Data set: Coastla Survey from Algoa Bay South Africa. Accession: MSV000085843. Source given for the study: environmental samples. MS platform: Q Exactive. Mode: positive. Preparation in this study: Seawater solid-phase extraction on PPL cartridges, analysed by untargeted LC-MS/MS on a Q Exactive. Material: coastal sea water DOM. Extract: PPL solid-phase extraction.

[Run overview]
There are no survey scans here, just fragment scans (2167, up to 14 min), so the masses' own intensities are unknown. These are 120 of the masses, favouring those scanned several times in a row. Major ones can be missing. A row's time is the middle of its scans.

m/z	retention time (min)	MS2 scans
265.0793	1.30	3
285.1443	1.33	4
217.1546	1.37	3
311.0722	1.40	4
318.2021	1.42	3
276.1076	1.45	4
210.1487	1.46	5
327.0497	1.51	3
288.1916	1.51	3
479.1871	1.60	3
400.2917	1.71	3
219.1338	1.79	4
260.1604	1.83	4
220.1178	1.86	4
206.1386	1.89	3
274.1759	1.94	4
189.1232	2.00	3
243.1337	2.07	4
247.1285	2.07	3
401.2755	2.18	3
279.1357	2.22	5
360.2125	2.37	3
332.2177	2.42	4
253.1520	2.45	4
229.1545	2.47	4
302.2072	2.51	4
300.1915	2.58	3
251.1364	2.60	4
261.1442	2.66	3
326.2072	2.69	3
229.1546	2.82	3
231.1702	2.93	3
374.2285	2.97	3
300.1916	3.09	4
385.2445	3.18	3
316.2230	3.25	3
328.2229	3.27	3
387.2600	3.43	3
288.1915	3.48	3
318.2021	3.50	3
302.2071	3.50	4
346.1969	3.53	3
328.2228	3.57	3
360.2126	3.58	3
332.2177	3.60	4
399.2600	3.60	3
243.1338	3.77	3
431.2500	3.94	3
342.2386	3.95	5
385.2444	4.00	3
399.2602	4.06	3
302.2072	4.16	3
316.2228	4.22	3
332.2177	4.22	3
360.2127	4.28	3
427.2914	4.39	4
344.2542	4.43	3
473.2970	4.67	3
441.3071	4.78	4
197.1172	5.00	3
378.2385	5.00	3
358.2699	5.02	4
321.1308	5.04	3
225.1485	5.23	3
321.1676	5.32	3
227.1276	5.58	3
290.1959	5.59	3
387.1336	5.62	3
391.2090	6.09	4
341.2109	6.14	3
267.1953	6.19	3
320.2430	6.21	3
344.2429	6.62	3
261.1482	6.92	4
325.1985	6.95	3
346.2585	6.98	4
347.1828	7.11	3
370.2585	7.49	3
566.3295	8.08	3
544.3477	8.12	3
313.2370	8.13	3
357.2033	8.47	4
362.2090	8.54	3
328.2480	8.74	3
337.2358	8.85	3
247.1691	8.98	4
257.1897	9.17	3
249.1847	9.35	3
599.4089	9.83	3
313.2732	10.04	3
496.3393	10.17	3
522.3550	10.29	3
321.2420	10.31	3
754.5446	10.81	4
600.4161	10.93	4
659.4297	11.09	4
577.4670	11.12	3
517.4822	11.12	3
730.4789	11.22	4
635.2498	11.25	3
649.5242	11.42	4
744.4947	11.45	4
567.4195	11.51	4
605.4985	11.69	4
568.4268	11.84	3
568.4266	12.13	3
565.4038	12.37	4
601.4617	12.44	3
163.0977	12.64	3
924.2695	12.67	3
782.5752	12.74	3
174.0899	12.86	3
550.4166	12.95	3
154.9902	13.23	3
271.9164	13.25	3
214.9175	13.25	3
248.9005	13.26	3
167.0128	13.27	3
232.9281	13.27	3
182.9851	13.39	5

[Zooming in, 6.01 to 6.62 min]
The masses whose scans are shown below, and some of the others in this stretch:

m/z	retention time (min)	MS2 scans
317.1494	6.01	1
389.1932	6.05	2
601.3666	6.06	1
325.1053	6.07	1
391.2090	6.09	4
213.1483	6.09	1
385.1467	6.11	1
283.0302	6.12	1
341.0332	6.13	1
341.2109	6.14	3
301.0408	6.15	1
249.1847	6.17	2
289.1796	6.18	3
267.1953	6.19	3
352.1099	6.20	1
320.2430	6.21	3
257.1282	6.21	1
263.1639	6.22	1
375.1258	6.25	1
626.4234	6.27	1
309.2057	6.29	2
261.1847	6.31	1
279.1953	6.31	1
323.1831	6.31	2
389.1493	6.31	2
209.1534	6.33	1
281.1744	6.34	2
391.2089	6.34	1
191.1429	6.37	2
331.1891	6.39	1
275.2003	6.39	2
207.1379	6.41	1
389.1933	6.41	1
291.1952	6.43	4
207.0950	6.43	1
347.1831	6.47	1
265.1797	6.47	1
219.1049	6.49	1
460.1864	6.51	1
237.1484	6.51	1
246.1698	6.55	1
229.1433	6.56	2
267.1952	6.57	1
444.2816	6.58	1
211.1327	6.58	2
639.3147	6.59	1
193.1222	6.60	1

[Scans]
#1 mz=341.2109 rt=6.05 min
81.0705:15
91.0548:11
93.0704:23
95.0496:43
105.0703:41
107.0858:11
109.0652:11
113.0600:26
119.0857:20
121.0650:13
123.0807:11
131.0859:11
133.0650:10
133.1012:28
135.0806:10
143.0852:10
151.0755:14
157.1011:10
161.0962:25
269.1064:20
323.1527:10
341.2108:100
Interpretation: The ion is C22H29O3+. (p = 1.00).
Peak assignments: 341.2108 C22H29O3+ (precursor) | 161.0962 C11H13O+ | 157.1011 C12H13+ | 151.0755 C9H11O2+ | 143.0852 C11H11+ | 135.0806 C9H11O+ | 133.1012 C10H13+ | 133.0650 C9H9O+ | 131.0859 C10H11+ | 123.0807 C8H11O+ | 121.0650 C8H9O+ | 119.0857 C9H11+ | 113.0600 C6H9O2+ | 109.0652 C7H9O+ | 107.0858 C8H11+ | 105.0703 C8H9+ | 95.0496 C6H7O+ | 93.0704 C7H9+ | 91.0548 C7H7+ | 81.0705 C6H9+

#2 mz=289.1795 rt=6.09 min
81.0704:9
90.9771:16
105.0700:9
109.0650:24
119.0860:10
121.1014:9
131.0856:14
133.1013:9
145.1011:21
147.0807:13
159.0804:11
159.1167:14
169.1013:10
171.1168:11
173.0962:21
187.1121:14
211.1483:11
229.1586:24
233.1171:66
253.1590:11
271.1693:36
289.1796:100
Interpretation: The ion is C18H25O3+. (p = 0.99).
Peak assignments: 289.1796 C18H25O3+ (precursor) | 271.1693 C18H23O2+ (loss of H2O) | 253.1590 C18H21O+ (loss of 2 H2O) | 233.1171 C14H17O3+ (loss of C4H8) | 229.1586 C16H21O+ (loss of C2H4O2) | 211.1483 C16H19+ (loss of C2H6O3) | 187.1121 C13H15O+ | 173.0962 C12H13O+ | 171.1168 C13H15+ | 169.1013 C13H13+ | 159.1167 C12H15+ | 159.0804 C11H11O+ | 147.0807 C10H11O+ | 145.1011 C11H13+ | 133.1013 C10H13+ | 131.0856 C10H11+ | 119.0860 C9H11+ | 109.0650 C7H9O+ | 105.0700 C8H9+ | 81.0704 C6H9+

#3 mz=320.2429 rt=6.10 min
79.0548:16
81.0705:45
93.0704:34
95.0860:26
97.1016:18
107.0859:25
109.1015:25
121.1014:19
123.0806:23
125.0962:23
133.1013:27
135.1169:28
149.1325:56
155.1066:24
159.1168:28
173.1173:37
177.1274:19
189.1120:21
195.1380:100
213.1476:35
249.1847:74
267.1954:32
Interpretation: The ion is C16H34NO5+. (p = 0.99).
Peak assignments: 267.1954 C16H27O3+ (loss of 2 H2O + NH3) | 249.1847 C16H25O2+ | 189.1120 C9H17O4+ | 173.1173 C9H17O3+ | 159.1168 C12H15+ | 155.1066 C9H15O2+ | 149.1325 C11H17+ | 135.1169 C10H15+ | 133.1013 C10H13+ | 125.0962 C8H13O+ | 123.0806 C8H11O+ | 109.1015 C8H13+ | 107.0859 C8H11+ | 97.1016 C7H13+ | 95.0860 C7H11+ | 93.0704 C7H9+ | 81.0705 C6H9+ | 79.0548 C6H7+

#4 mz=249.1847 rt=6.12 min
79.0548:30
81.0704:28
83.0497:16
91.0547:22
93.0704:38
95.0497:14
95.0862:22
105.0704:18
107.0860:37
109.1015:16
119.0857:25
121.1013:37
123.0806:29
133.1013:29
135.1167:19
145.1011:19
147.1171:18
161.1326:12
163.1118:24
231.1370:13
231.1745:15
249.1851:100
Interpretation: The ion is C16H25O2+. A better scan would help confirm this. (p = 0.98).
Peak assignments: 249.1851 C16H25O2+ (precursor) | 231.1745 C16H23O+ (loss of H2O) | 163.1118 C11H15O+ (loss of C5H10O) | 161.1326 C12H17+ (loss of C4H8O2) | 147.1171 C11H15+ | 145.1011 C11H13+ | 135.1167 C10H15+ | 133.1013 C10H13+ | 123.0806 C8H11O+ | 119.0857 C9H11+ | 109.1015 C8H13+ | 107.0860 C8H11+ | 105.0704 C8H9+ | 95.0862 C7H11+ | 95.0497 C6H7O+ | 93.0704 C7H9+ | 91.0547 C7H7+ | 83.0497 C5H7O+ | 81.0704 C6H9+ | 79.0548 C6H7+

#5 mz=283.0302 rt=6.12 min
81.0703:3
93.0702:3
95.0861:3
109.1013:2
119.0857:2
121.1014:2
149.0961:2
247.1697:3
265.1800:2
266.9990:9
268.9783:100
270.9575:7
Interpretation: Reads as inorganic or metal-containing ion. A better scan would help confirm this. (p = 0.78)

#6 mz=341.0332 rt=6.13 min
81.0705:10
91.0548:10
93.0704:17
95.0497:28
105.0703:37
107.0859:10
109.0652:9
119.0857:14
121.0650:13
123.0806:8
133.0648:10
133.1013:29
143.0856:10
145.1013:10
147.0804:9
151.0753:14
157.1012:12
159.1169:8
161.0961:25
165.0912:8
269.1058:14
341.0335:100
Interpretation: By mass alone: 157.1012 C12H13+, 143.0856 C11H11+, 133.1013 C10H13+, 123.0806 C8H11O+, 121.0650 C8H9O+, 119.0857 C9H11+, 109.0652 C7H9O+, 107.0859 C8H11+, 105.0703 C8H9+, 95.0497 C6H7O+, 93.0704 C7H9+, 91.0548 C7H7+, 81.0705 C6H9+. Ranked ion formulas (unconfirmed): C14H13O8S+ 0.19.

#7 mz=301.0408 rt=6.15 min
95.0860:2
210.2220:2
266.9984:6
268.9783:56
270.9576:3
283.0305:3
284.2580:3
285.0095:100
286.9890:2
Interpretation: Reads as siloxane background ion. (p = 0.95)

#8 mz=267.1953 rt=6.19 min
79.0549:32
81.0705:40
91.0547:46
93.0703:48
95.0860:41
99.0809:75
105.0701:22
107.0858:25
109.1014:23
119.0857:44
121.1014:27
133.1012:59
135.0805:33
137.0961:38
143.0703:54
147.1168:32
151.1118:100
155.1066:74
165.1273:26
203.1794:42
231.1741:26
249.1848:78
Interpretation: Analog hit: FA 18:2;O3 | [M+H-2H2O]+ | delta -26.0157 | -C2H2. That gives C16H27O3+. The link is tentative.
Peak assignments: 249.1848 C16H25O2+ (loss of H2O) | 231.1741 C16H23O+ (loss of 2 H2O) | 203.1794 C15H23+ (loss of CH2O2 + H2O) | 151.1118 C10H15O+ | 147.1168 C11H15+ | 137.0961 C9H13O+ | 135.0805 C9H11O+ | 133.1012 C10H13+ | 119.0857 C9H11+ | 109.1014 C8H13+ | 107.0858 C8H11+ | 105.0701 C8H9+ | 99.0809 C6H11O+ | 95.0860 C7H11+ | 93.0703 C7H9+ | 91.0547 C7H7+ | 81.0705 C6H9+ | 79.0549 C6H7+

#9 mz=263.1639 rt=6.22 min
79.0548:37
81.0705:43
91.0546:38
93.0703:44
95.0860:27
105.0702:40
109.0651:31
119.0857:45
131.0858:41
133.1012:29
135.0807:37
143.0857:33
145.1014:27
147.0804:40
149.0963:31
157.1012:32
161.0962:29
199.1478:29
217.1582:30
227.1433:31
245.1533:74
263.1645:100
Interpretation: The ion is C16H23O3+. (p = 1.00).
Peak assignments: 263.1645 C16H23O3+ (precursor) | 245.1533 C16H21O2+ (loss of H2O) | 227.1433 C16H19O+ (loss of 2 H2O) | 217.1582 C15H21O+ (loss of CH2O2) | 199.1478 C15H19+ (loss of CH2O2 + H2O) | 161.0962 C11H13O+ | 157.1012 C12H13+ | 149.0963 C10H13O+ | 147.0804 C10H11O+ | 145.1014 C11H13+ | 143.0857 C11H11+ | 135.0807 C9H11O+ | 133.1012 C10H13+ | 131.0858 C10H11+ | 119.0857 C9H11+ | 109.0651 C7H9O+ | 105.0702 C8H9+ | 95.0860 C7H11+ | 93.0703 C7H9+ | 91.0546 C7H7+ | 81.0705 C6H9+ | 79.0548 C6H7+

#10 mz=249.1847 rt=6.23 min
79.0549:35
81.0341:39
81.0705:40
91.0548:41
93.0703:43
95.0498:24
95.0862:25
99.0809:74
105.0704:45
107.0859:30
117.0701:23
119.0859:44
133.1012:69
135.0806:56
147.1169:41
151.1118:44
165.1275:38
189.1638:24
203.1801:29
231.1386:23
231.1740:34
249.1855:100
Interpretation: The ion is C16H25O2+. (p = 1.00).
Peak assignments: 249.1855 C16H25O2+ (precursor) | 231.1740 C16H23O+ (loss of H2O) | 203.1801 C15H23+ (loss of CH2O2) | 189.1638 C14H21+ (loss of C2H4O2) | 165.1275 C11H17O+ (loss of C5H8O) | 151.1118 C10H15O+ (loss of C6H10O) | 147.1169 C11H15+ | 135.0806 C9H11O+ | 133.1012 C10H13+ | 119.0859 C9H11+ | 117.0701 C9H9+ | 107.0859 C8H11+ | 105.0704 C8H9+ | 99.0809 C6H11O+ | 95.0862 C7H11+ | 95.0498 C6H7O+ | 93.0703 C7H9+ | 91.0548 C7H7+ | 81.0705 C6H9+ | 81.0341 C5H5O+ | 79.0549 C6H7+

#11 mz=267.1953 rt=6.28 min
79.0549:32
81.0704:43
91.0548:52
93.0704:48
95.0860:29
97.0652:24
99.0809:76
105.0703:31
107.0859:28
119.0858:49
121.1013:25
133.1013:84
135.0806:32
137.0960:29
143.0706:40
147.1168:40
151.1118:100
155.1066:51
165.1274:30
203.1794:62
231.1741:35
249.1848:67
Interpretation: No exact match. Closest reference: FA 18:2;O3 ([M+H-2H2O]+ 293.2111), shifted by -26.0157 (-C2H2). Ion formula C16H27O3+. The scaffold is a hypothesis.
Peak assignments: 249.1848 C16H25O2+ (loss of H2O) | 231.1741 C16H23O+ (loss of 2 H2O) | 203.1794 C15H23+ (loss of CH2O2 + H2O) | 151.1118 C10H15O+ | 147.1168 C11H15+ | 137.0960 C9H13O+ | 135.0806 C9H11O+ | 133.1013 C10H13+ | 119.0858 C9H11+ | 107.0859 C8H11+ | 105.0703 C8H9+ | 99.0809 C6H11O+ | 97.0652 C6H9O+ | 95.0860 C7H11+ | 93.0704 C7H9+ | 91.0548 C7H7+ | 81.0704 C6H9+ | 79.0549 C6H7+

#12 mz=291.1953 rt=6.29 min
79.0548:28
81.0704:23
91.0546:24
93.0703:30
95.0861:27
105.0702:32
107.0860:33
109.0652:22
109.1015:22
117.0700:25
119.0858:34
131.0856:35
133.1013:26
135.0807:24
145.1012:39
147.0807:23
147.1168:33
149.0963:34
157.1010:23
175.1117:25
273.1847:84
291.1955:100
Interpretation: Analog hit: FA 18:4+1O | CCC=CCC1C(=O)C=CC1CCCCCCCC(=O)O | [M+H-H2O]+ | delta +15.9949 | +O. Ion formula C18H27O3+. Most simply an extra oxygen (hydroxylated or oxidized form), position undetermined. The scaffold is a hypothesis.
Peak assignments: 291.1955 C18H27O3+ (precursor) | 273.1847 C18H25O2+ (loss of H2O) | 175.1117 C12H15O+ | 157.1010 C12H13+ | 149.0963 C10H13O+ | 147.1168 C11H15+ | 147.0807 C10H11O+ | 145.1012 C11H13+ | 135.0807 C9H11O+ | 133.1013 C10H13+ | 131.0856 C10H11+ | 119.0858 C9H11+ | 117.0700 C9H9+ | 109.1015 C8H13+ | 109.0652 C7H9O+ | 107.0860 C8H11+ | 105.0702 C8H9+ | 95.0861 C7H11+ | 93.0703 C7H9+ | 91.0546 C7H7+ | 81.0704 C6H9+ | 79.0548 C6H7+

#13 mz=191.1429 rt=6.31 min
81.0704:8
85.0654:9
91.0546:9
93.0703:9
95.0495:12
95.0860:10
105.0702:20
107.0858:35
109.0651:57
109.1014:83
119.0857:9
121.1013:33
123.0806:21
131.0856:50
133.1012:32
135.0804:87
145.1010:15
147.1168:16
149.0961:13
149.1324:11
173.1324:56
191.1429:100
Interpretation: The ion is C13H19O+. (p = 1.00).
Peak assignments: 191.1429 C13H19O+ (precursor) | 173.1324 C13H17+ (loss of H2O) | 149.1324 C11H17+ (loss of C2H2O) | 149.0961 C10H13O+ (loss of C3H6) | 147.1168 C11H15+ (loss of C2H4O) | 145.1010 C11H13+ (loss of C2H6O) | 135.0804 C9H11O+ (loss of C4H8) | 133.1012 C10H13+ (loss of C3H6O) | 131.0856 C10H11+ (loss of C3H8O) | 123.0806 C8H11O+ (loss of C5H8) | 119.0857 C9H11+ (loss of C4H8O) | 109.1014 C8H13+ (loss of C5H6O) | 109.0651 C7H9O+ (loss of C6H10) | 107.0858 C8H11+ (loss of C5H8O) | 105.0702 C8H9+ (loss of C5H10O) | 95.0860 C7H11+ (loss of C6H8O) | 95.0495 C6H7O+ (loss of C7H12) | 93.0703 C7H9+ (loss of C6H10O) | 91.0546 C7H7+ | 85.0654 C5H9O+ | 81.0704 C6H9+

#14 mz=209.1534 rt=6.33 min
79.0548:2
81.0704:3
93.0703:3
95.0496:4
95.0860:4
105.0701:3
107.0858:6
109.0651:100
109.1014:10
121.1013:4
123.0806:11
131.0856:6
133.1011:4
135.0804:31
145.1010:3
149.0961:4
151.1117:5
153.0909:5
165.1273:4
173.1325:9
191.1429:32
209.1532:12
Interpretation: Ion C13H21O2+, likely [M+H]+ of C13H20O2; structure open. (p = 0.85).
Peak assignments: 209.1532 C13H21O2+ (precursor) | 191.1429 C13H19O+ (loss of H2O) | 173.1325 C13H17+ (loss of 2 H2O) | 153.0909 C9H13O2+ (loss of C4H8) | 151.1117 C10H15O+ (loss of C3H6O) | 135.0804 C9H11O+ (loss of C4H10O) | 131.0856 C10H11+ | 123.0806 C8H11O+ (loss of C5H10O) | 109.1014 C8H13+ | 109.0651 C7H9O+ | 107.0858 C8H11+ | 95.0860 C7H11+

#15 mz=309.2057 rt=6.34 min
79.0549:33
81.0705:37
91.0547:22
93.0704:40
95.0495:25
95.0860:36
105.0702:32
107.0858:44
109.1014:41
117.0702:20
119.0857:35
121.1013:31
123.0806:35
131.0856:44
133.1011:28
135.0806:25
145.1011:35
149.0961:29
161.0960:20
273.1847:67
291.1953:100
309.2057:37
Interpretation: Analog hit: Dihydroartemisinin | CC1CCC2C(C)C(O)OC3OC4(C)CCC1C32OO4 | [M+H-H2O]+ | delta +42.0470 | +C3H6. That gives C18H29O4+. Treat the relationship as a lead only.
Peak assignments: 309.2057 C18H29O4+ (precursor) | 291.1953 C18H27O3+ (loss of H2O) | 273.1847 C18H25O2+ (loss of 2 H2O) | 161.0960 C11H13O+ | 149.0961 C10H13O+ | 145.1011 C11H13+ | 135.0806 C9H11O+ | 133.1011 C10H13+ | 131.0856 C10H11+ | 123.0806 C8H11O+ | 119.0857 C9H11+ | 117.0702 C9H9+ | 109.1014 C8H13+ | 107.0858 C8H11+ | 105.0702 C8H9+ | 95.0860 C7H11+ | 95.0495 C6H7O+ | 93.0704 C7H9+ | 91.0547 C7H7+ | 81.0705 C6H9+ | 79.0549 C6H7+

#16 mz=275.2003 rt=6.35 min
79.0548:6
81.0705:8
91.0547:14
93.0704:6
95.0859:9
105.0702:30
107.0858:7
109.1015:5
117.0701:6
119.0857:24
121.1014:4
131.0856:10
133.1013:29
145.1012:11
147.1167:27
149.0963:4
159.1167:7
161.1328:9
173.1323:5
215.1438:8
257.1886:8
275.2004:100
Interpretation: The ion is C18H27O2+. (p = 1.00). Class: Fatty Acyls.
Peak assignments: 275.2004 C18H27O2+ (precursor) | 215.1438 C15H19O+ (loss of C3H8O) | 173.1323 C13H17+ | 161.1328 C12H17+ | 159.1167 C12H15+ | 149.0963 C10H13O+ | 147.1167 C11H15+ | 145.1012 C11H13+ | 133.1013 C10H13+ | 131.0856 C10H11+ | 119.0857 C9H11+ | 117.0701 C9H9+ | 109.1015 C8H13+ | 107.0858 C8H11+ | 105.0702 C8H9+ | 95.0859 C7H11+ | 93.0704 C7H9+ | 91.0547 C7H7+ | 81.0705 C6H9+ | 79.0548 C6H7+

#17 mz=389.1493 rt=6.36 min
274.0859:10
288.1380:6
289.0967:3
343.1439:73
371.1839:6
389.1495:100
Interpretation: Tentative composition C23H21N2O4+. (p = 0.79).
Peak assignments: 389.1495 C23H21N2O4+ (precursor) | 343.1439 C22H19N2O2+ (loss of CH2O2) | 288.1380 C20H18NO+ | 274.0859 C18H12NO2+

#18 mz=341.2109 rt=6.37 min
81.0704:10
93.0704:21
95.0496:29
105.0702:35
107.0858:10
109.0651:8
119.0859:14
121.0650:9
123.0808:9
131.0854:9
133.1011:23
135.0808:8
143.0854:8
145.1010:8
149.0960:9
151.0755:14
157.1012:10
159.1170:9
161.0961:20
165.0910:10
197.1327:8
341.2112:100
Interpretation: The ion is C22H29O3+. (p = 1.00).
Peak assignments: 341.2112 C22H29O3+ (precursor) | 197.1327 C15H17+ | 165.0910 C10H13O2+ | 161.0961 C11H13O+ | 159.1170 C12H15+ | 157.1012 C12H13+ | 151.0755 C9H11O2+ | 149.0960 C10H13O+ | 145.1010 C11H13+ | 143.0854 C11H11+ | 135.0808 C9H11O+ | 133.1011 C10H13+ | 131.0854 C10H11+ | 123.0808 C8H11O+ | 121.0650 C8H9O+ | 119.0859 C9H11+ | 109.0651 C7H9O+ | 107.0858 C8H11+ | 105.0702 C8H9+ | 95.0496 C6H7O+ | 93.0704 C7H9+ | 81.0704 C6H9+

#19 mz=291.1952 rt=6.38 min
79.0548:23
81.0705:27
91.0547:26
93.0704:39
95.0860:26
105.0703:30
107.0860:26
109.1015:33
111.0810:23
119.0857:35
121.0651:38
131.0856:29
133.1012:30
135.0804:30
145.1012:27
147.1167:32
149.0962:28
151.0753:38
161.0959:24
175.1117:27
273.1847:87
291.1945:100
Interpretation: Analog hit: 8-[3-oxo-2-[(E)-pent-2-enyl]cyclopenten-1-yl]octanoic acid | CCC=CCC1=C(CCCCCCCC(=O)O)CCC1=O | [M+H]+ | delta -2.0157 | -H2. Likely C18H26O3, observed as [M+H]+. Likely change: two fewer hydrogens (one more ring or double bond). Treat the relationship as a lead only.
Peak assignments: 291.1945 C18H27O3+ (precursor) | 273.1847 C18H25O2+ (loss of H2O) | 175.1117 C12H15O+ | 161.0959 C11H13O+ | 149.0962 C10H13O+ | 147.1167 C11H15+ | 145.1012 C11H13+ | 135.0804 C9H11O+ | 133.1012 C10H13+ | 131.0856 C10H11+ | 121.0651 C8H9O+ | 119.0857 C9H11+ | 109.1015 C8H13+ | 107.0860 C8H11+ | 105.0703 C8H9+ | 95.0860 C7H11+ | 93.0704 C7H9+ | 91.0547 C7H7+ | 81.0705 C6H9+ | 79.0548 C6H7+

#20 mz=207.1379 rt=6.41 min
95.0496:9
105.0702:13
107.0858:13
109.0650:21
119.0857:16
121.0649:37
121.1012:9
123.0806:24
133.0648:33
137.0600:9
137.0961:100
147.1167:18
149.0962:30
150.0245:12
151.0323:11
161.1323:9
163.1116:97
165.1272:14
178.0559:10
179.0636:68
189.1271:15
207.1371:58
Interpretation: The ion is C13H19O2+. (p = 1.00).
Peak assignments: 207.1371 C13H19O2+ (precursor) | 189.1271 C13H17O+ (loss of H2O) | 165.1272 C11H17O+ (loss of C2H2O) | 163.1116 C11H15O+ (loss of C2H4O) | 161.1323 C12H17+ (loss of CH2O2) | 149.0962 C10H13O+ (loss of C3H6O) | 147.1167 C11H15+ (loss of C2H4O2) | 137.0961 C9H13O+ (loss of C4H6O) | 137.0600 C8H9O2+ (loss of C5H10) | 133.0648 C9H9O+ (loss of C4H10O) | 123.0806 C8H11O+ (loss of C5H8O) | 121.0649 C8H9O+ (loss of C5H10O) | 119.0857 C9H11+ (loss of C4H8O2) | 109.0650 C7H9O+ (loss of C6H10O) | 107.0858 C8H11+ | 105.0702 C8H9+ | 95.0496 C6H7O+

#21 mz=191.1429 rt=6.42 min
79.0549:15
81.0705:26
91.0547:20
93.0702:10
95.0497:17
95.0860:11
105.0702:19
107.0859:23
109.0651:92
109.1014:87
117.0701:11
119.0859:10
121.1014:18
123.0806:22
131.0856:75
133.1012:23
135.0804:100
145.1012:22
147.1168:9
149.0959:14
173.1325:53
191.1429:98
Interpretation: Appears at about the same time as scan 14, and the two masses fit one molecule, C13H20O2, as [M+H]+ there and [M+H-H2O]+ here. That would make the ion C13H19O+.
Ranked candidates for C13H18O [M+H]+: 4-(2,6,6-trimethylcyclohex-2-en-1-ylidene)but-3-en-2-one, CC(=O)C=C=C1C(C)=CCCC1(C)C (0.23) | 4-(6,6-dimethyl-2-bicyclo[3.1.1]hept-2-enyl)but-3-en-2-one, CC(=O)C=CC1=CCC2CC1C2(C)C (0.08) | not listed (0.69)
Peak assignments: 191.1429 C13H19O+ (precursor) | 173.1325 C13H17+ (loss of H2O) | 149.0959 C10H13O+ (loss of C3H6) | 147.1168 C11H15+ (loss of C2H4O) | 145.1012 C11H13+ (loss of C2H6O) | 135.0804 C9H11O+ (loss of C4H8) | 133.1012 C10H13+ (loss of C3H6O) | 131.0856 C10H11+ (loss of C3H8O) | 123.0806 C8H11O+ (loss of C5H8) | 119.0859 C9H11+ (loss of C4H8O) | 117.0701 C9H9+ (loss of C4H10O) | 109.1014 C8H13+ (loss of C5H6O) | 109.0651 C7H9O+ (loss of C6H10) | 107.0859 C8H11+ (loss of C5H8O) | 105.0702 C8H9+ (loss of C5H10O) | 95.0860 C7H11+ (loss of C6H8O) | 95.0497 C6H7O+ (loss of C7H12) | 93.0702 C7H9+ (loss of C6H10O) | 91.0547 C7H7+ | 81.0705 C6H9+ | 79.0549 C6H7+

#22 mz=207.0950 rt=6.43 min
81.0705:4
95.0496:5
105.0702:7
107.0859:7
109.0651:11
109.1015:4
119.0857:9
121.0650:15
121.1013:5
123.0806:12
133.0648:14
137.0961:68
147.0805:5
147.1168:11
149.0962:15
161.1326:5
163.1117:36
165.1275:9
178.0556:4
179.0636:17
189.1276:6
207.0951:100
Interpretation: Tentative composition C11H15N2S+. Much of the strong signal is not assigned to this ion.

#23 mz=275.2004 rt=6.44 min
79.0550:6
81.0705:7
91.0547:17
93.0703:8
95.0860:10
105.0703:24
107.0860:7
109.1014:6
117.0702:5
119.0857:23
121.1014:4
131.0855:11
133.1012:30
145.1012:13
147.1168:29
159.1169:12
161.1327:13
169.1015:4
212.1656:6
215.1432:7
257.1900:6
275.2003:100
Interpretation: The ion is C18H27O2+. (p = 1.00). Class: Fatty Acyls.
Peak assignments: 275.2003 C18H27O2+ (precursor) | 257.1900 C18H25O+ (loss of H2O) | 215.1432 C15H19O+ (loss of C3H8O) | 161.1327 C12H17+ | 159.1169 C12H15+ | 147.1168 C11H15+ | 145.1012 C11H13+ | 133.1012 C10H13+ | 131.0855 C10H11+ | 119.0857 C9H11+ | 117.0702 C9H9+ | 109.1014 C8H13+ | 107.0860 C8H11+ | 105.0703 C8H9+ | 95.0860 C7H11+ | 93.0703 C7H9+ | 91.0547 C7H7+ | 81.0705 C6H9+ | 79.0550 C6H7+

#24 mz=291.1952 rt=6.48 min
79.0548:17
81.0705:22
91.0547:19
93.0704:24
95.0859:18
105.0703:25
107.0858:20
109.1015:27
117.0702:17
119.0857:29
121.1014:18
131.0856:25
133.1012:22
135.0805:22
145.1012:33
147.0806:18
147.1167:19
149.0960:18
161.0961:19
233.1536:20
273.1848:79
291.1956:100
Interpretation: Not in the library, but it fragments like 8-[3-oxo-2-[(E)-pent-2-enyl]cyclopenten-1-yl]octanoic acid (CCC=CCC1=C(CCCCCCCC(=O)O)CCC1=O) offset by -2.0157 = -H2. So [M+H]+ of C18H26O3. Likely change: two fewer hydrogens (one more ring or double bond). Treat the relationship as a lead only.
Peak assignments: 291.1956 C18H27O3+ (precursor) | 273.1848 C18H25O2+ (loss of H2O) | 233.1536 C15H21O2+ (loss of C3H6O) | 161.0961 C11H13O+ | 149.0960 C10H13O+ | 147.1167 C11H15+ | 147.0806 C10H11O+ | 145.1012 C11H13+ | 135.0805 C9H11O+ | 133.1012 C10H13+ | 131.0856 C10H11+ | 119.0857 C9H11+ | 117.0702 C9H9+ | 109.1015 C8H13+ | 107.0858 C8H11+ | 105.0703 C8H9+ | 95.0859 C7H11+ | 93.0704 C7H9+ | 91.0547 C7H7+ | 81.0705 C6H9+ | 79.0548 C6H7+

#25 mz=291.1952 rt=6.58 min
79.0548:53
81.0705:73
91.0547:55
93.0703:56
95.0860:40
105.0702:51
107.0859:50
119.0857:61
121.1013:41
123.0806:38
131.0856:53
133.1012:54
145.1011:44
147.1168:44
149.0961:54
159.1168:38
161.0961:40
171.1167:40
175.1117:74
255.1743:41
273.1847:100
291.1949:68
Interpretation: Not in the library, but it fragments like 8-[3-oxo-2-[(E)-pent-2-enyl]cyclopenten-1-yl]octanoic acid (CCC=CCC1=C(CCCCCCCC(=O)O)CCC1=O) offset by -2.0157 = -H2. That gives C18H26O3 ([M+H]+). Reads as two fewer hydrogens (one more ring or double bond). The link is tentative.
Peak assignments: 291.1949 C18H27O3+ (precursor) | 273.1847 C18H25O2+ (loss of H2O) | 255.1743 C18H23O+ (loss of 2 H2O) | 175.1117 C12H15O+ | 171.1167 C13H15+ | 161.0961 C11H13O+ | 159.1168 C12H15+ | 149.0961 C10H13O+ | 147.1168 C11H15+ | 145.1011 C11H13+ | 133.1012 C10H13+ | 131.0856 C10H11+ | 123.0806 C8H11O+ | 119.0857 C9H11+ | 107.0859 C8H11+ | 105.0702 C8H9+ | 95.0860 C7H11+ | 93.0703 C7H9+ | 91.0547 C7H7+ | 81.0705 C6H9+ | 79.0548 C6H7+

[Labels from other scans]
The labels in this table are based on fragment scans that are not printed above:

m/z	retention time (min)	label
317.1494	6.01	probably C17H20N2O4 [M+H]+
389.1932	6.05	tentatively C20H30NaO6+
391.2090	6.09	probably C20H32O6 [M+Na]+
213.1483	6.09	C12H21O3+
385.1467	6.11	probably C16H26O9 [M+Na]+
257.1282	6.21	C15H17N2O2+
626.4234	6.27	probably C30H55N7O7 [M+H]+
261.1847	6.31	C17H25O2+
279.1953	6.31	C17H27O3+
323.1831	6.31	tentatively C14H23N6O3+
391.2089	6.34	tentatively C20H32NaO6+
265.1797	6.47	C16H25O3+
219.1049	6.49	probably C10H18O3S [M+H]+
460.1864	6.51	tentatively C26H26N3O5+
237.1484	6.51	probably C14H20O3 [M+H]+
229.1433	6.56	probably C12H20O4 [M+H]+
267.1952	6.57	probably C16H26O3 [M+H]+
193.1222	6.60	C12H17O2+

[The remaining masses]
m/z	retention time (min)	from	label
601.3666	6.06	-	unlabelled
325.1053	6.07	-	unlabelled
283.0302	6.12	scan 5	probably an inorganic or metal-containing ion
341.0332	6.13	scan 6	unlabelled
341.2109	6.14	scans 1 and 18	C22H29O3+
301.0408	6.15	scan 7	probably a siloxane background ion
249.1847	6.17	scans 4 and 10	probably C16H25O2+
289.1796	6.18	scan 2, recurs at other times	C18H25O3+ (perhaps background, or a peak's tail)
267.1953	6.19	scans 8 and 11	C16H27O3+
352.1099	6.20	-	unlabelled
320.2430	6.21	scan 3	C16H34NO5+
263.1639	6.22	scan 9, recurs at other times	C16H23O3+ (perhaps background, or a peak's tail)
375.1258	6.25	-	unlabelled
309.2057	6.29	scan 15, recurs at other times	C18H29O4+ (perhaps background, or a peak's tail)
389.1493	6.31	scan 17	tentatively C23H21N2O4+
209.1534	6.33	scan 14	probably C13H20O2 [M+H]+
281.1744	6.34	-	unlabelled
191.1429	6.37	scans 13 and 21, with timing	probably [M+H-H2O]+ of the molecule that gives 209.1534 (C13H20O2)
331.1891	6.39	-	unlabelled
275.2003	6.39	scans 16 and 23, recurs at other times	C18H27O2+ (perhaps background, or a peak's tail)
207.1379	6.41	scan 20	C13H19O2+
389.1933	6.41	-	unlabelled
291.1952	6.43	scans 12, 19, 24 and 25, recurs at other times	probably C18H26O3 [M+H]+ (perhaps background, or a peak's tail)
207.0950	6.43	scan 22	tentatively C11H15N2S+ (the spectrum may be mixed)
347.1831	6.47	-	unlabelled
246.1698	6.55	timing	probably [M+NH4]+ of the molecule that gives 229.1433 (C12H20O4)
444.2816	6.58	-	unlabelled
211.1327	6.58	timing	probably [M+H-H2O]+ of the molecule that gives 229.1433 (C12H20O4)
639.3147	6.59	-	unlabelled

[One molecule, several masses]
- At 6.33 min, 2 masses probably come from one molecule, C13H20O2: 209.1534 [M+H]+ and 191.1429 [M+H-H2O]+.
- At 6.56 min, 3 masses probably come from one molecule, C12H20O4: 229.1433 [M+H]+, 246.1698 [M+NH4]+ and 211.1327 [M+H-H2O]+.